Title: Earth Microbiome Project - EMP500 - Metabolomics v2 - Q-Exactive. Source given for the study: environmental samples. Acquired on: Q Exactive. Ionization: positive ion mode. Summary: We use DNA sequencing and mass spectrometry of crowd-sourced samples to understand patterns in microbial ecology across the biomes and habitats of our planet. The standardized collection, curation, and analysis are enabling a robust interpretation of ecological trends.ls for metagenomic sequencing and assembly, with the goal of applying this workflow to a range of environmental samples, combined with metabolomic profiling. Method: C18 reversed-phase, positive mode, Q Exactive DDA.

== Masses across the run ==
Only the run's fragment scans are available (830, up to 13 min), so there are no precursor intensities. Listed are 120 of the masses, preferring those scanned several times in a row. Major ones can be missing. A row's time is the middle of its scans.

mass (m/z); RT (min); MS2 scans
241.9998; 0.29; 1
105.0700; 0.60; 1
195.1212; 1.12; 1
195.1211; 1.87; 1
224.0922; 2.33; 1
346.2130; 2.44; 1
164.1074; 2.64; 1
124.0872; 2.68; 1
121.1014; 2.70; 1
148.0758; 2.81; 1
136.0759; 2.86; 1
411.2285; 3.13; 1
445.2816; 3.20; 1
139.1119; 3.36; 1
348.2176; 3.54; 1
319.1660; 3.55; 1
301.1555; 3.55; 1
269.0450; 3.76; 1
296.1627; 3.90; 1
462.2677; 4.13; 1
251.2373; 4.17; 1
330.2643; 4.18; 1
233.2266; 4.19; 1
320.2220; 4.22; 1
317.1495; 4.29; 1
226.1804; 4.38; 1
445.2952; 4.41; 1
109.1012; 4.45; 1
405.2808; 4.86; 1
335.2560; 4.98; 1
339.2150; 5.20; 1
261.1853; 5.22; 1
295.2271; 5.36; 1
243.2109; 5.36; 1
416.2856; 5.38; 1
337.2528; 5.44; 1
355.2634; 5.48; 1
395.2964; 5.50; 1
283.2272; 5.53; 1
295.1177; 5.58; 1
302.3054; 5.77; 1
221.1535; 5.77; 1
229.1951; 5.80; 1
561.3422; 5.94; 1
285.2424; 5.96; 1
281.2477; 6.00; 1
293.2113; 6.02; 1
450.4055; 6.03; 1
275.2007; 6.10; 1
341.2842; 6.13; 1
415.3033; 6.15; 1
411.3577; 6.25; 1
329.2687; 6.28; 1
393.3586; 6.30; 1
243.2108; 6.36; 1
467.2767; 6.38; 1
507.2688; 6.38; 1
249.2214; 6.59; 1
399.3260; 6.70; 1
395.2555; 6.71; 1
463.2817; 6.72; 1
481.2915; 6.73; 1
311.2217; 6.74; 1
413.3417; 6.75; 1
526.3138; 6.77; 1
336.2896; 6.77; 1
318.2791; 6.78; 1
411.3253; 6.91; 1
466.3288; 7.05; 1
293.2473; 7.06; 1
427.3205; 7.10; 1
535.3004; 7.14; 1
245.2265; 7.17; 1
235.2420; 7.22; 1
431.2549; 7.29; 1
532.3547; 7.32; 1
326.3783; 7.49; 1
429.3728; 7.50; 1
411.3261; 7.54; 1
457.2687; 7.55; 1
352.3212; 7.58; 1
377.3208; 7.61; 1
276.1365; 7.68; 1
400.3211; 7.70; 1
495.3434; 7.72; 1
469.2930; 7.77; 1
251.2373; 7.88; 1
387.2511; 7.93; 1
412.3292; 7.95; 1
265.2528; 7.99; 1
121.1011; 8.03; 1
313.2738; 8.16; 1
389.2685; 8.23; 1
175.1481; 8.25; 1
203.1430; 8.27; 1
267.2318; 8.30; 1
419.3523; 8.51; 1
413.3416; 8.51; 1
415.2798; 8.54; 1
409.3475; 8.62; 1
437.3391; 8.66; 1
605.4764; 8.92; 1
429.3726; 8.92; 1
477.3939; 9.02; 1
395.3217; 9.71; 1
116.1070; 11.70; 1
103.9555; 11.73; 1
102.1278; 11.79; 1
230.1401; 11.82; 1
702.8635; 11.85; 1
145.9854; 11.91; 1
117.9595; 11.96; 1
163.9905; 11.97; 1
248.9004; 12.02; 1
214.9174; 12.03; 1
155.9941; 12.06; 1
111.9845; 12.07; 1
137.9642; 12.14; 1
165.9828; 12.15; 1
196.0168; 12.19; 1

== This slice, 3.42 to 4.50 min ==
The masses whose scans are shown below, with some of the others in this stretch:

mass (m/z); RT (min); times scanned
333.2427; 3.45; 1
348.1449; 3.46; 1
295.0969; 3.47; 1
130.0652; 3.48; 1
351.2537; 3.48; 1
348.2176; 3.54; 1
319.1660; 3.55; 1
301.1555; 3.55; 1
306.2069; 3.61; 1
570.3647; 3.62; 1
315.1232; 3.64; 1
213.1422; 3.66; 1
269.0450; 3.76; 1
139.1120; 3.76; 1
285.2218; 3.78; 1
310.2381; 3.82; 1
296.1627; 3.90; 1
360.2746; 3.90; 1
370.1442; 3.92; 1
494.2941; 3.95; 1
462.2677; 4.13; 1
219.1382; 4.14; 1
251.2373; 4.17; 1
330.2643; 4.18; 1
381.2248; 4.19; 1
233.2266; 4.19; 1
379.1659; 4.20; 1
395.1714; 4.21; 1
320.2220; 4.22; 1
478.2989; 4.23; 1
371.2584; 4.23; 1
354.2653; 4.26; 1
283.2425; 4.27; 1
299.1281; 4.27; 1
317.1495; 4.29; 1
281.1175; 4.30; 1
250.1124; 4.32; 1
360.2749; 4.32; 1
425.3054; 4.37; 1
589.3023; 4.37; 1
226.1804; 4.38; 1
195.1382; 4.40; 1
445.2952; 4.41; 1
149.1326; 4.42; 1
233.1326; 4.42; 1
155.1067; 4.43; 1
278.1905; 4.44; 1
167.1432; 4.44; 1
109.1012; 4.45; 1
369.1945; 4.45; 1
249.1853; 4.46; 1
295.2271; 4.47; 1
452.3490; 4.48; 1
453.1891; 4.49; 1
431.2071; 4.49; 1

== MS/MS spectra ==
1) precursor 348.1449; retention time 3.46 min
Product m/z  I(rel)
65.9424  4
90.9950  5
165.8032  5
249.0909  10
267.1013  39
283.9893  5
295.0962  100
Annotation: C18H22NO6+; most likely C18H18O6 as [M+NH4]+. No structure assigned. Estimated probability 0.95.
Peaks:
- 249.0909 C17H13O2+
- 267.1013 C17H15O3+
- 295.0962 C18H15O4+ (2 H2O + NH3 lost)

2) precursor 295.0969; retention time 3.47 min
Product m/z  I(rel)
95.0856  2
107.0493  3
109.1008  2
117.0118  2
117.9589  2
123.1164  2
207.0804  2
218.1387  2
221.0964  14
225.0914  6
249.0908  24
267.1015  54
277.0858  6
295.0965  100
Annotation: Comes out with scan 1, and together they fit one molecule, C18H18O6, as [M+NH4]+ there and [M+H-2H2O]+ here. That would make the ion C18H15O4+.
Peaks:
- 107.0493 C7H7O+
- 207.0804 C15H11O+ (C3H4O3 lost)
- 221.0964 C16H13O+ (C2H2O3 lost)
- 225.0914 C15H13O2+ (C3H2O2 lost)
- 249.0908 C17H13O2+ (CH2O2 lost)
- 267.1015 C17H15O3+ (CO lost)
- 277.0858 C18H13O3+ (H2O lost)
- 295.0965 C18H15O4+ (precursor)

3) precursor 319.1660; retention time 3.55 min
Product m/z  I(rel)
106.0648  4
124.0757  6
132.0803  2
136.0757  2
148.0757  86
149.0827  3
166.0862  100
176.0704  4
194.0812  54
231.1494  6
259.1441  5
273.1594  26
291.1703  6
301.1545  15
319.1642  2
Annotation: C17H23N2O4+; most likely C17H22N2O4 as [M+H]+. No structure assigned. Estimated probability 0.95.
Peaks:
- 124.0757 C7H10NO+
- 148.0757 C9H10NO+
- 166.0862 C9H12NO2+
- 176.0704 C10H10NO2+
- 194.0812 C10H12NO3+
- 231.1494 C14H19N2O+ (C3H4O3 lost)
- 259.1441 C15H19N2O2+ (C2H4O2 lost)
- 273.1594 C16H21N2O2+ (CH2O2 lost)
- 291.1703 C16H23N2O3+ (CO lost)
- 301.1545 C17H21N2O3+ (H2O lost)
- 319.1642 C17H23N2O4+ (precursor)

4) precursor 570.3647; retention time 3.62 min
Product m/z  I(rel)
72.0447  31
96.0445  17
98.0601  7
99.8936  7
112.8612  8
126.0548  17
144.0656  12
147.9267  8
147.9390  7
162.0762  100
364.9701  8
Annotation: C30H52NO9+; most likely C30H51NO9 as [M+H]+. No structure assigned. Estimated probability 0.93. Class: Steroids and steroid derivatives.
Peaks:
- 72.0447 C3H6NO+
- 96.0445 C5H6NO+
- 98.0601 C5H8NO+
- 126.0548 C6H8NO2+
- 144.0656 C6H10NO3+
- 162.0762 C6H12NO4+

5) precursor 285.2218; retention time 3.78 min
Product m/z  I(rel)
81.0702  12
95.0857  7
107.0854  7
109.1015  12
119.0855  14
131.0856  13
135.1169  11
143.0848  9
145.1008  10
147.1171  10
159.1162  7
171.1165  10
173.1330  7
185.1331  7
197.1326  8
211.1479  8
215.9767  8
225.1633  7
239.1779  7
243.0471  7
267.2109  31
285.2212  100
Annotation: The ion is C20H29O+. Estimated probability 1.00.
Peaks:
- 81.0702 C6H9+
- 95.0857 C7H11+
- 107.0854 C8H11+
- 109.1015 C8H13+
- 119.0855 C9H11+
- 131.0856 C10H11+
- 135.1169 C10H15+
- 143.0848 C11H11+
- 145.1008 C11H13+
- 147.1171 C11H15+
- 159.1162 C12H15+
- 171.1165 C13H15+
- 173.1330 C13H17+
- 185.1331 C14H17+
- 197.1326 C15H17+ (C5H12O lost)
- 211.1479 C16H19+ (C4H10O lost)
- 225.1633 C17H21+ (C3H8O lost)
- 267.2109 C20H27+ (H2O lost)
- 285.2212 C20H29O+ (precursor)

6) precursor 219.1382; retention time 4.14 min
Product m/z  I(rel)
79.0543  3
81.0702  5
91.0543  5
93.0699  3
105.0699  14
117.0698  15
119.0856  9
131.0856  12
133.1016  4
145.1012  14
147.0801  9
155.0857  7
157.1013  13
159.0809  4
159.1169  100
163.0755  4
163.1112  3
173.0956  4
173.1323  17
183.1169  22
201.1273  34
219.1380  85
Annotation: The ion is C14H19O2+. Estimated probability 1.00.
Peaks:
- 81.0702 C6H9+
- 91.0543 C7H7+
- 105.0699 C8H9+
- 117.0698 C9H9+
- 119.0856 C9H11+
- 131.0856 C10H11+ (C4H8O2 lost)
- 145.1012 C11H13+ (C3H6O2 lost)
- 147.0801 C10H11O+ (C4H8O lost)
- 155.0857 C12H11+
- 157.1013 C12H13+ (C2H6O2 lost)
- 159.1169 C12H15+ (C2H4O2 lost)
- 163.0755 C10H11O2+ (C4H8 lost)
- 173.1323 C13H17+ (CH2O2 lost)
- 183.1169 C14H15+ (2 H2O lost)
- 201.1273 C14H17O+ (H2O lost)
- 219.1380 C14H19O2+ (precursor)

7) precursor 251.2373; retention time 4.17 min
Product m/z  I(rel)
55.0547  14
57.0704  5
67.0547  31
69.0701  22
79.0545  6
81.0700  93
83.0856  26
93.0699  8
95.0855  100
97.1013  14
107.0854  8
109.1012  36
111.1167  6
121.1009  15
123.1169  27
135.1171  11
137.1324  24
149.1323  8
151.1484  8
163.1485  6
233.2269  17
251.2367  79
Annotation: The ion is C17H31O+. Estimated probability 1.00.
Peaks:
- 55.0547 C4H7+
- 57.0704 C4H9+
- 67.0547 C5H7+
- 69.0701 C5H9+
- 79.0545 C6H7+
- 81.0700 C6H9+
- 83.0856 C6H11+
- 93.0699 C7H9+
- 95.0855 C7H11+
- 97.1013 C7H13+
- 107.0854 C8H11+
- 109.1012 C8H13+
- 111.1167 C8H15+
- 123.1169 C9H15+
- 135.1171 C10H15+
- 137.1324 C10H17+
- 149.1323 C11H17+
- 151.1484 C11H19+
- 163.1485 C12H19+ (C5H12O lost)
- 233.2269 C17H29+ (H2O lost)
- 251.2367 C17H31O+ (precursor)

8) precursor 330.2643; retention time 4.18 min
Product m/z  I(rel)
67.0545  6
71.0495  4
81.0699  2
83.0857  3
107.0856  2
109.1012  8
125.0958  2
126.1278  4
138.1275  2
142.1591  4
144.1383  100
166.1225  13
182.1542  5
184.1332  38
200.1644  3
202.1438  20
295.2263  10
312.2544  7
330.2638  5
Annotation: The ion is C18H36NO4+. Estimated probability 0.98.
Peaks:
- 67.0545 C5H7+
- 109.1012 C8H13+
- 142.1591 C9H20N+
- 144.1383 C8H18NO+
- 166.1225 C10H16NO+
- 182.1542 C11H20NO+
- 184.1332 C10H18NO2+
- 202.1438 C10H20NO3+
- 295.2263 C18H31O3+ (H2O + NH3 lost)
- 312.2544 C18H34NO3+ (H2O lost)
- 330.2638 C18H36NO4+ (precursor)

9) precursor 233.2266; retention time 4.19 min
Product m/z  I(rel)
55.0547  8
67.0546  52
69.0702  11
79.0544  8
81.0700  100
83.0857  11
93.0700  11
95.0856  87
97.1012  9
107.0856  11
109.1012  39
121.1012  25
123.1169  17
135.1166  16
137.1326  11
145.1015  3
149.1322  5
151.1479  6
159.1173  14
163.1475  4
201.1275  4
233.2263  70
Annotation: The ion is C17H29+. Estimated probability 1.00.
Peaks:
- 55.0547 C4H7+
- 67.0546 C5H7+
- 69.0702 C5H9+
- 79.0544 C6H7+
- 81.0700 C6H9+
- 83.0857 C6H11+
- 93.0700 C7H9+
- 95.0856 C7H11+
- 97.1012 C7H13+
- 107.0856 C8H11+
- 109.1012 C8H13+
- 123.1169 C9H15+
- 135.1166 C10H15+ (C7H14 lost)
- 137.1326 C10H17+ (C7H12 lost)
- 149.1322 C11H17+ (C6H12 lost)
- 151.1479 C11H19+ (C6H10 lost)
- 233.2263 C17H29+ (precursor)

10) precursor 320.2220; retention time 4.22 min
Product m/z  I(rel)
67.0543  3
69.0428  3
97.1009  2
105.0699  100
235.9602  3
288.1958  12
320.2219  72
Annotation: C19H30NO3+; most likely C19H29NO3 as [M+H]+. No structure assigned. Estimated probability 0.85.
Peaks:
- 105.0699 C8H9+
- 288.1958 C18H26NO2+ (CH4O lost)
- 320.2219 C19H30NO3+ (precursor)

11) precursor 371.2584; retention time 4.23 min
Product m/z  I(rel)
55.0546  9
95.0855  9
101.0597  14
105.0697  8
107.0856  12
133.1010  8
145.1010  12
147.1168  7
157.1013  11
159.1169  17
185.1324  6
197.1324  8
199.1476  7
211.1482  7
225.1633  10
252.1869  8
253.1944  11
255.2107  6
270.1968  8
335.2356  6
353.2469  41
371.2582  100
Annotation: The ion is C24H35O3+. Estimated probability 1.00. Class: Steroids and steroid derivatives.
Peaks:
- 55.0546 C4H7+
- 95.0855 C7H11+
- 101.0597 C5H9O2+
- 105.0697 C8H9+
- 107.0856 C8H11+
- 133.1010 C10H13+
- 145.1010 C11H13+
- 147.1168 C11H15+
- 157.1013 C12H13+
- 159.1169 C12H15+
- 185.1324 C14H17+
- 197.1324 C15H17+
- 199.1476 C15H19+
- 211.1482 C16H19+
- 225.1633 C17H21+
- 252.1869 C19H24+•
- 253.1944 C19H25+
- 255.2107 C19H27+
- 353.2469 C24H33O2+ (H2O lost)
- 371.2582 C24H35O3+ (precursor)

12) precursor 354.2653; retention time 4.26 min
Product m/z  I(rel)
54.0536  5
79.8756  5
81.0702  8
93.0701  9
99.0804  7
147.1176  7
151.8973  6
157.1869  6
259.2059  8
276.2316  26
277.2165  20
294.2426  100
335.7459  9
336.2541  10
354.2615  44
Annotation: The ion is C20H36NO4+. Estimated probability 1.00.
Peaks:
- 81.0702 C6H9+
- 93.0701 C7H9+
- 99.0804 C6H11O+
- 147.1176 C11H15+
- 259.2059 C18H27O+
- 276.2316 C18H30NO+ (C2H6O3 lost)
- 277.2165 C18H29O2+ (C2H7NO2 lost)
- 294.2426 C18H32NO2+ (C2H4O2 lost)
- 336.2541 C20H34NO3+ (H2O lost)
- 354.2615 C20H36NO4+ (precursor)

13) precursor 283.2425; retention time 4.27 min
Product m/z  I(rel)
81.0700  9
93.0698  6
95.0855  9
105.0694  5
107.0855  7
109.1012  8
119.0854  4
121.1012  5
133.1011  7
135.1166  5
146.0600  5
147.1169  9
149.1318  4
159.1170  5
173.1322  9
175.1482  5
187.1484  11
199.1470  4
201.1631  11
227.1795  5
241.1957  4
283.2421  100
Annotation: The ion is C21H31+. Estimated probability 0.99.
Peaks:
- 81.0700 C6H9+
- 93.0698 C7H9+
- 95.0855 C7H11+
- 105.0694 C8H9+
- 107.0855 C8H11+
- 109.1012 C8H13+
- 119.0854 C9H11+
- 133.1011 C10H13+
- 135.1166 C10H15+
- 147.1169 C11H15+
- 149.1318 C11H17+
- 159.1170 C12H15+
- 173.1322 C13H17+
- 175.1482 C13H19+
- 187.1484 C14H19+ (C7H12 lost)
- 201.1631 C15H21+ (C6H10 lost)
- 227.1795 C17H23+ (C4H8 lost)
- 241.1957 C18H25+ (C3H6 lost)
- 283.2421 C21H31+ (precursor)
Structure candidates for C21H34O2 [M+H-2H2O]+, most likely first:
- 0.13 C=CC1CCC2C3C(O)CC4CC(O)CCC4(C)C3CCC12C
- 0.07 C=CC1CCC2C3CCC4CC(O)CCC4(C)C3CC(O)C12C
- 0.80 other

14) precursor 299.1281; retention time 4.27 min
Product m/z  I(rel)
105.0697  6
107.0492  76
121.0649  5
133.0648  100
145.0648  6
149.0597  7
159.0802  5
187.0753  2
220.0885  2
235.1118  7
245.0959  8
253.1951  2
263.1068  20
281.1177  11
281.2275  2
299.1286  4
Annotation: [M+H]+, C18H18O4, O=C1OCC(Cc2cccc(O)c2)C1Cc1cccc(O)c1, Enterolactone [level 2].
Peaks:
- 105.0697 C8H9+
- 107.0492 C7H7O+
- 121.0649 C8H9O+
- 133.0648 C9H9O+
- 145.0648 C10H9O+
- 149.0597 C9H9O2+
- 159.0802 C11H11O+
- 187.0753 C12H11O2+
- 235.1118 C17H15O+ (CH2O2 + H2O lost)
- 245.0959 C18H13O+ (3 H2O lost)
- 263.1068 C18H15O2+ (2 H2O lost)
- 281.1177 C18H17O3+ (H2O lost)
- 299.1286 C18H19O4+ (precursor)

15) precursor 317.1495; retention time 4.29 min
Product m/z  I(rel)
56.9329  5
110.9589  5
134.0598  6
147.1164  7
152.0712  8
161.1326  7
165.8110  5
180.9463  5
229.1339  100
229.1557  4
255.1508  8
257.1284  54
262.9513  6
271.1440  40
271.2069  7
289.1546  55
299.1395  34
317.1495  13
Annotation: C17H21N2O4+; most likely C17H20N2O4 as [M+H]+. No structure assigned. Estimated probability 0.84.
Peaks:
- 134.0598 C8H8NO+
- 147.1164 C11H15+
- 152.0712 C8H10NO2+
- 161.1326 C12H17+
- 229.1339 C14H17N2O+ (C3H4O3 lost)
- 257.1284 C15H17N2O2+ (C2H4O2 lost)
- 271.1440 C16H19N2O2+ (CH2O2 lost)
- 289.1546 C16H21N2O3+ (CO lost)
- 299.1395 C17H19N2O3+ (H2O lost)
- 317.1495 C17H21N2O4+ (precursor)
Structure candidates for C17H20N2O4 [M+H]+, most likely first:
- 0.11 CCC1=C(C)C(=O)NC1=Cc1[nH]c(C=O)c(CCC(=O)O)c1C (in silico)
- 0.05 CCC1=C(C)C(=Cc2[nH]c(C=O)c(CCC(=O)O)c2C)NC1=O (in silico)
- 0.84 other

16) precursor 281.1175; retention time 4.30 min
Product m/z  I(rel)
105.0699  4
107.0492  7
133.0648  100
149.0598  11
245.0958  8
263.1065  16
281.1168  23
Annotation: Comes out with scan 14, and the two masses fit one molecule, C18H18O4, as [M+H]+ there and [M+H-H2O]+ here. So this ion is probably C18H17O3+.
Peaks:
- 107.0492 C7H7O+
- 133.0648 C9H9O+
- 149.0598 C9H9O2+
- 245.0958 C18H13O+ (2 H2O lost)
- 263.1065 C18H15O2+ (H2O lost)
- 281.1168 C18H17O3+ (precursor)

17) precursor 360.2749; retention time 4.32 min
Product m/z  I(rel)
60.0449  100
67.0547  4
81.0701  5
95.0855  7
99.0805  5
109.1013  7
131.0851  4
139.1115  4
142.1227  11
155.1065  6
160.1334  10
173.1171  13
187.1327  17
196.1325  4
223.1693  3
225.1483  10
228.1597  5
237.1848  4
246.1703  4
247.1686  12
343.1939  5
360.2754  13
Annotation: C19H38NO5+; most likely C19H37NO5 as [M+H]+. No structure assigned. Estimated probability 0.83.
Peaks:
- 60.0449 C2H6NO+
- 81.0701 C6H9+
- 95.0855 C7H11+
- 99.0805 C6H11O+
- 109.1013 C8H13+
- 139.1115 C9H15O+
- 142.1227 C8H16NO+
- 155.1065 C9H15O2+
- 160.1334 C8H18NO2+
- 173.1171 C9H17O3+
- 187.1327 C10H19O3+
- 196.1325 C11H18NO2+
- 228.1597 C12H22NO3+
- 247.1686 C16H23O2+
- 360.2754 C19H38NO5+ (precursor)

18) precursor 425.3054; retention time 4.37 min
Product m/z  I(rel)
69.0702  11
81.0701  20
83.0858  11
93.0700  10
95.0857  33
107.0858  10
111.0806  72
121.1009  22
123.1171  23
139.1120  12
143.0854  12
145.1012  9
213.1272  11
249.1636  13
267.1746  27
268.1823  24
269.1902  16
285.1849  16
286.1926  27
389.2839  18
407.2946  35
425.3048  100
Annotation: The ion is C28H41O3+. Estimated probability 0.99.
Peaks:
- 69.0702 C5H9+
- 81.0701 C6H9+
- 83.0858 C6H11+
- 93.0700 C7H9+
- 95.0857 C7H11+
- 107.0858 C8H11+
- 111.0806 C7H11O+
- 123.1171 C9H15+
- 139.1120 C9H15O+
- 143.0854 C11H11+
- 145.1012 C11H13+
- 213.1272 C15H17O+
- 249.1636 C19H21+
- 267.1746 C19H23O+
- 268.1823 C19H24O+•
- 269.1902 C19H25O+
- 285.1849 C19H25O2+
- 286.1926 C19H26O2+•
- 389.2839 C28H37O+ (2 H2O lost)
- 407.2946 C28H39O2+ (H2O lost)
- 425.3048 C28H41O3+ (precursor)

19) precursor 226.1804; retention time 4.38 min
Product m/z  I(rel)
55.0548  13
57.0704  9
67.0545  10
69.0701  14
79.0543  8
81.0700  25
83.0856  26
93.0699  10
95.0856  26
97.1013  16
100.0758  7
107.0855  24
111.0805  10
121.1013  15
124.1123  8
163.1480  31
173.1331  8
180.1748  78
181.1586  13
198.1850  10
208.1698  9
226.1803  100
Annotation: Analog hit: FA 13:1;O2 | [M+H-H2O]+ | delta -0.9840 | +HN -O. Ion formula C13H24NO2+. Reads as O replaced by NH (such as acid to amide). Treat the relationship as a lead only.
Peaks:
- 55.0548 C4H7+
- 57.0704 C4H9+
- 67.0545 C5H7+
- 69.0701 C5H9+
- 79.0543 C6H7+
- 81.0700 C6H9+
- 83.0856 C6H11+
- 93.0699 C7H9+
- 95.0856 C7H11+
- 97.1013 C7H13+
- 100.0758 C5H10NO+
- 107.0855 C8H11+
- 111.0805 C7H11O+
- 124.1123 C8H14N+
- 163.1480 C12H19+ (CH5NO2 lost)
- 180.1748 C12H22N+ (CH2O2 lost)
- 181.1586 C12H21O+ (CH3NO lost)
- 226.1803 C13H24NO2+ (precursor)

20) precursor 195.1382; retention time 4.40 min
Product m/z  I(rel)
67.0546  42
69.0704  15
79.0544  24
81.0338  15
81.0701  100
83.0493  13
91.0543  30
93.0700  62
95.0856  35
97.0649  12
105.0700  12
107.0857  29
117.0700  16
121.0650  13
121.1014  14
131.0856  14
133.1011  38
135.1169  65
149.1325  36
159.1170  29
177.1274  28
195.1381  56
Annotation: The ion is C12H19O2+. Estimated probability 1.00.
Peaks:
- 67.0546 C5H7+
- 69.0704 C5H9+
- 79.0544 C6H7+
- 81.0338 C5H5O+
- 81.0701 C6H9+
- 83.0493 C5H7O+
- 91.0543 C7H7+
- 93.0700 C7H9+
- 95.0856 C7H11+
- 97.0649 C6H9O+ (C6H10O lost)
- 105.0700 C8H9+ (C4H10O2 lost)
- 107.0857 C8H11+ (C4H8O2 lost)
- 117.0700 C9H9+
- 121.0650 C8H9O+ (C4H10O lost)
- 131.0856 C10H11+
- 133.1011 C10H13+ (C2H6O2 lost)
- 135.1169 C10H15+ (C2H4O2 lost)
- 149.1325 C11H17+ (CH2O2 lost)
- 159.1170 C12H15+ (2 H2O lost)
- 177.1274 C12H17O+ (H2O lost)
- 195.1381 C12H19O2+ (precursor)

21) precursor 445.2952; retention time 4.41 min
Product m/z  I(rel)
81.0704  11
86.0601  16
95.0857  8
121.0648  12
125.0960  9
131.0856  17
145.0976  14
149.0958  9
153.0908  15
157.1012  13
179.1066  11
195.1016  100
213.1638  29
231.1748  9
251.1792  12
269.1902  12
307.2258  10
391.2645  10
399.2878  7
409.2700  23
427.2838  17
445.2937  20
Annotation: The ion is C27H41O5+. Estimated probability 0.99.
Peaks:
- 81.0704 C6H9+
- 95.0857 C7H11+
- 121.0648 C8H9O+
- 125.0960 C8H13O+
- 131.0856 C10H11+
- 149.0958 C10H13O+
- 153.0908 C9H13O2+
- 157.1012 C12H13+
- 179.1066 C11H15O2+
- 195.1016 C11H15O3+
- 213.1638 C16H21+
- 231.1748 C16H23O+
- 251.1792 C19H23+
- 269.1902 C19H25O+
- 307.2258 C19H31O3+
- 391.2645 C27H35O2+ (3 H2O lost)
- 427.2838 C27H39O4+ (H2O lost)
- 445.2937 C27H41O5+ (precursor)

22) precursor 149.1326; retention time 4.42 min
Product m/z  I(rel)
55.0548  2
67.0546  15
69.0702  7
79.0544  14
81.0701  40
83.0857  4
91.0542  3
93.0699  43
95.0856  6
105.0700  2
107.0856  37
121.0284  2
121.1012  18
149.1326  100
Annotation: The ion is C11H17+. Estimated probability 1.00.
Peaks:
- 55.0548 C4H7+ (C7H10 lost)
- 67.0546 C5H7+ (C6H10 lost)
- 69.0702 C5H9+ (C6H8 lost)
- 79.0544 C6H7+ (C5H10 lost)
- 81.0701 C6H9+ (C5H8 lost)
- 83.0857 C6H11+ (C5H6 lost)
- 91.0542 C7H7+ (C4H10 lost)
- 93.0699 C7H9+ (C4H8 lost)
- 95.0856 C7H11+ (C4H6 lost)
- 105.0700 C8H9+ (C3H8 lost)
- 107.0856 C8H11+ (C3H6 lost)
- 149.1326 C11H17+ (precursor)

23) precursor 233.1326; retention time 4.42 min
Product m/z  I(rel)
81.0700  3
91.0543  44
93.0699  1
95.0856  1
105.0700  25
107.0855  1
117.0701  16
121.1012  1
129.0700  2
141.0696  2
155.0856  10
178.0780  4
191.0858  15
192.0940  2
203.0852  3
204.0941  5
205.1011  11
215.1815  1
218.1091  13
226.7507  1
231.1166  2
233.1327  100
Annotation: The ion is C18H17+. Estimated probability 1.00.
Peaks:
- 81.0700 C6H9+
- 91.0543 C7H7+
- 105.0700 C8H9+
- 117.0701 C9H9+
- 129.0700 C10H9+
- 141.0696 C11H9+ (C7H8 lost)
- 155.0856 C12H11+ (C6H6 lost)
- 191.0858 C15H11+ (C3H6 lost)
- 203.0852 C16H11+ (C2H6 lost)
- 204.0941 C16H12+•
- 205.1011 C16H13+ (C2H4 lost)
- 218.1091 C17H14+•
- 233.1327 C18H17+ (precursor)

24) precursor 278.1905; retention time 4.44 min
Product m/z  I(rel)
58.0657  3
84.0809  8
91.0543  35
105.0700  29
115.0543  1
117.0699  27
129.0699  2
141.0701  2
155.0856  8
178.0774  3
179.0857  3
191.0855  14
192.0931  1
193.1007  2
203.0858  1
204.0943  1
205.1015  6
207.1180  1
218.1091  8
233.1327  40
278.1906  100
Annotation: Neutral formula C20H23N ([M+H]+); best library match Amitriptyline, SMILES CN(C)CCC=C1c2ccccc2CCc2ccccc21. Class: Benzenoids > Dibenzocycloheptenes.
Peaks:
- 58.0657 C3H8N+ dimethyliminium
- 84.0809 C5H10N+
- 91.0543 C7H7+ benzyl/tropylium
- 105.0700 C8H9+
- 115.0543 C9H7+
- 117.0699 C9H9+
- 129.0699 C10H9+
- 141.0701 C11H9+
- 155.0856 C12H11+
- 179.0857 C14H11+ (C6H13N lost)
- 191.0855 C15H11+ (C5H13N lost)
- 193.1007 C15H13+ (C5H11N lost)
- 205.1015 C16H13+ (C4H11N lost)
- 218.1091 C17H14+•
- 233.1327 C18H17+ (C2H7N lost)
- 278.1906 C20H24N+ (precursor)

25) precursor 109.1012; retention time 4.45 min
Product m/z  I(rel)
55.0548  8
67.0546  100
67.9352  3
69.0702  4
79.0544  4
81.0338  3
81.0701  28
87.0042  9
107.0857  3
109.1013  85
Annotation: The ion is C8H13+. Estimated probability 1.00.
Peaks:
- 55.0548 C4H7+ (C4H6 lost)
- 67.0546 C5H7+ (C3H6 lost)
- 79.0544 C6H7+ (C2H6 lost)
- 81.0701 C6H9+ (C2H4 lost)
- 109.1013 C8H13+ (precursor)

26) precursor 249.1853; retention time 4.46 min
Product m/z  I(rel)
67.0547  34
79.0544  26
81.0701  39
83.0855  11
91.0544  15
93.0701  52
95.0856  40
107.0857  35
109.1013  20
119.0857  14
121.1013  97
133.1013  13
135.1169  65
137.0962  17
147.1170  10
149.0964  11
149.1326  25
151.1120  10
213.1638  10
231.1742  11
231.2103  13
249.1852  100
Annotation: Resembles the [M+H-H2O]+ spectrum of FA 18:3;O (m/z 277.2162); the precursor differs by -C2H4. That gives C16H25O2+. Treat the relationship as a lead only.
Peaks:
- 67.0547 C5H7+
- 79.0544 C6H7+
- 81.0701 C6H9+
- 83.0855 C6H11+
- 91.0544 C7H7+
- 93.0701 C7H9+
- 95.0856 C7H11+
- 107.0857 C8H11+
- 109.1013 C8H13+
- 119.0857 C9H11+
- 133.1013 C10H13+
- 135.1169 C10H15+
- 137.0962 C9H13O+
- 147.1170 C11H15+
- 149.0964 C10H13O+
- 149.1326 C11H17+
- 213.1638 C16H21+ (2 H2O lost)
- 231.1742 C16H23O+ (H2O lost)
- 249.1852 C16H25O2+ (precursor)

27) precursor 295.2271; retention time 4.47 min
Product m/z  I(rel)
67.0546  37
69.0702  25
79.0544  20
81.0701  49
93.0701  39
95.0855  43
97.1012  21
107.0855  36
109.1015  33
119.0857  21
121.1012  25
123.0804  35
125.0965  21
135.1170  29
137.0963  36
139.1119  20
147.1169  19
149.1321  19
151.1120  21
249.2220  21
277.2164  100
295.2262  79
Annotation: The ion is C18H31O3+. Estimated probability 1.00.
Peaks:
- 67.0546 C5H7+
- 69.0702 C5H9+
- 79.0544 C6H7+
- 81.0701 C6H9+
- 93.0701 C7H9+
- 95.0855 C7H11+
- 97.1012 C7H13+
- 107.0855 C8H11+
- 109.1015 C8H13+
- 119.0857 C9H11+
- 123.0804 C8H11O+
- 125.0965 C8H13O+
- 135.1170 C10H15+
- 137.0963 C9H13O+
- 139.1119 C9H15O+
- 147.1169 C11H15+
- 149.1321 C11H17+
- 151.1120 C10H15O+
- 249.2220 C17H29O+ (CH2O2 lost)
- 277.2164 C18H29O2+ (H2O lost)
- 295.2262 C18H31O3+ (precursor)

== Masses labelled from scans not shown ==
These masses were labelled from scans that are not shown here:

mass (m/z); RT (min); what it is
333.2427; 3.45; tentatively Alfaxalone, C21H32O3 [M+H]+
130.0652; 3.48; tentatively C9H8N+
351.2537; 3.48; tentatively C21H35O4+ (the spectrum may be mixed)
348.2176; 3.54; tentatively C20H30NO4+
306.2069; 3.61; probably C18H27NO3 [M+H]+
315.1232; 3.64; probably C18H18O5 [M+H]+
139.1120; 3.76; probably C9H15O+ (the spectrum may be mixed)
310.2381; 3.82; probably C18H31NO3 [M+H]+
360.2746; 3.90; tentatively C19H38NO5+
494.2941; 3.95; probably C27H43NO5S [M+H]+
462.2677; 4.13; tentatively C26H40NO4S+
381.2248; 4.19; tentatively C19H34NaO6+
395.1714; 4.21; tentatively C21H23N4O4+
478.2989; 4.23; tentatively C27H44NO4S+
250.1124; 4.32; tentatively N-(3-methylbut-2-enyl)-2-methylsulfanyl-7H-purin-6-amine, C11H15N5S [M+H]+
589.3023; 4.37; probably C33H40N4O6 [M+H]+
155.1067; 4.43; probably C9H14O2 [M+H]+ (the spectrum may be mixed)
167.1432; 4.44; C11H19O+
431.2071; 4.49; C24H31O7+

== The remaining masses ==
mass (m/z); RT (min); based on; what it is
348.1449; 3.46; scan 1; probably C18H18O6 [M+NH4]+
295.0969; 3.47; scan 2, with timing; probably [M+H-2H2O]+ of the molecule that gives 348.1449 (C18H18O6)
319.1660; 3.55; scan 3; probably C17H22N2O4 [M+H]+
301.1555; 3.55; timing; probably [M+H-H2O]+ of the molecule that gives 319.1660 (C17H22N2O4)
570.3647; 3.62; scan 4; probably C30H51NO9 [M+H]+
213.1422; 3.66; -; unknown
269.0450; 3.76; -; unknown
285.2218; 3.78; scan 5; C20H29O+
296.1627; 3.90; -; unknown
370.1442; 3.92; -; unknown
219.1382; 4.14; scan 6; C14H19O2+
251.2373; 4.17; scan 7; C17H31O+
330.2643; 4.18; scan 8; C18H36NO4+
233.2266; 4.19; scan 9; C17H29+
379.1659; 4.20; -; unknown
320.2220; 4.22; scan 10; probably C19H29NO3 [M+H]+
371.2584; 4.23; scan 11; C24H35O3+
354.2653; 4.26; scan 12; C20H36NO4+
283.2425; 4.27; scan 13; C21H31+
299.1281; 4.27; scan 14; putatively Enterolactone, C18H18O4 [M+H]+
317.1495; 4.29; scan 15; probably C17H20N2O4 [M+H]+
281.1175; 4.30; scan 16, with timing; probably [M+H-H2O]+ of the molecule that gives 299.1281 (putatively Enterolactone)
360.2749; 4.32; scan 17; probably C19H37NO5 [M+H]+
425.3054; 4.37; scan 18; C28H41O3+
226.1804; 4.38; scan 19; C13H24NO2+
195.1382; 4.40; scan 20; C12H19O2+
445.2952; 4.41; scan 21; C27H41O5+
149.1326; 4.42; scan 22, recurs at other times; C11H17+ (perhaps background, or a peak's tail)
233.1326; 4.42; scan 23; C18H17+
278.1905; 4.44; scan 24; putatively Amitriptyline, C20H23N [M+H]+
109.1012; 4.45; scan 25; C8H13+
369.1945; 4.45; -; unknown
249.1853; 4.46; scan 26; C16H25O2+
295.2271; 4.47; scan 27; C18H31O3+
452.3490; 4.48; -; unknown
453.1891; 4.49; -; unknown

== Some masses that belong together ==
- At 3.46 min, 2 masses probably come from one molecule, C18H18O6: 348.1449 [M+NH4]+ and 295.0969 [M+H-2H2O]+.
- At 3.55 min, 2 masses probably come from one molecule, C17H22N2O4: 319.1660 [M+H]+ and 301.1555 [M+H-H2O]+.
- At 4.27 min, 2 masses probably come from one molecule, putatively Enterolactone (C18H18O4): 299.1281 [M+H]+ and 281.1175 [M+H-H2O]+.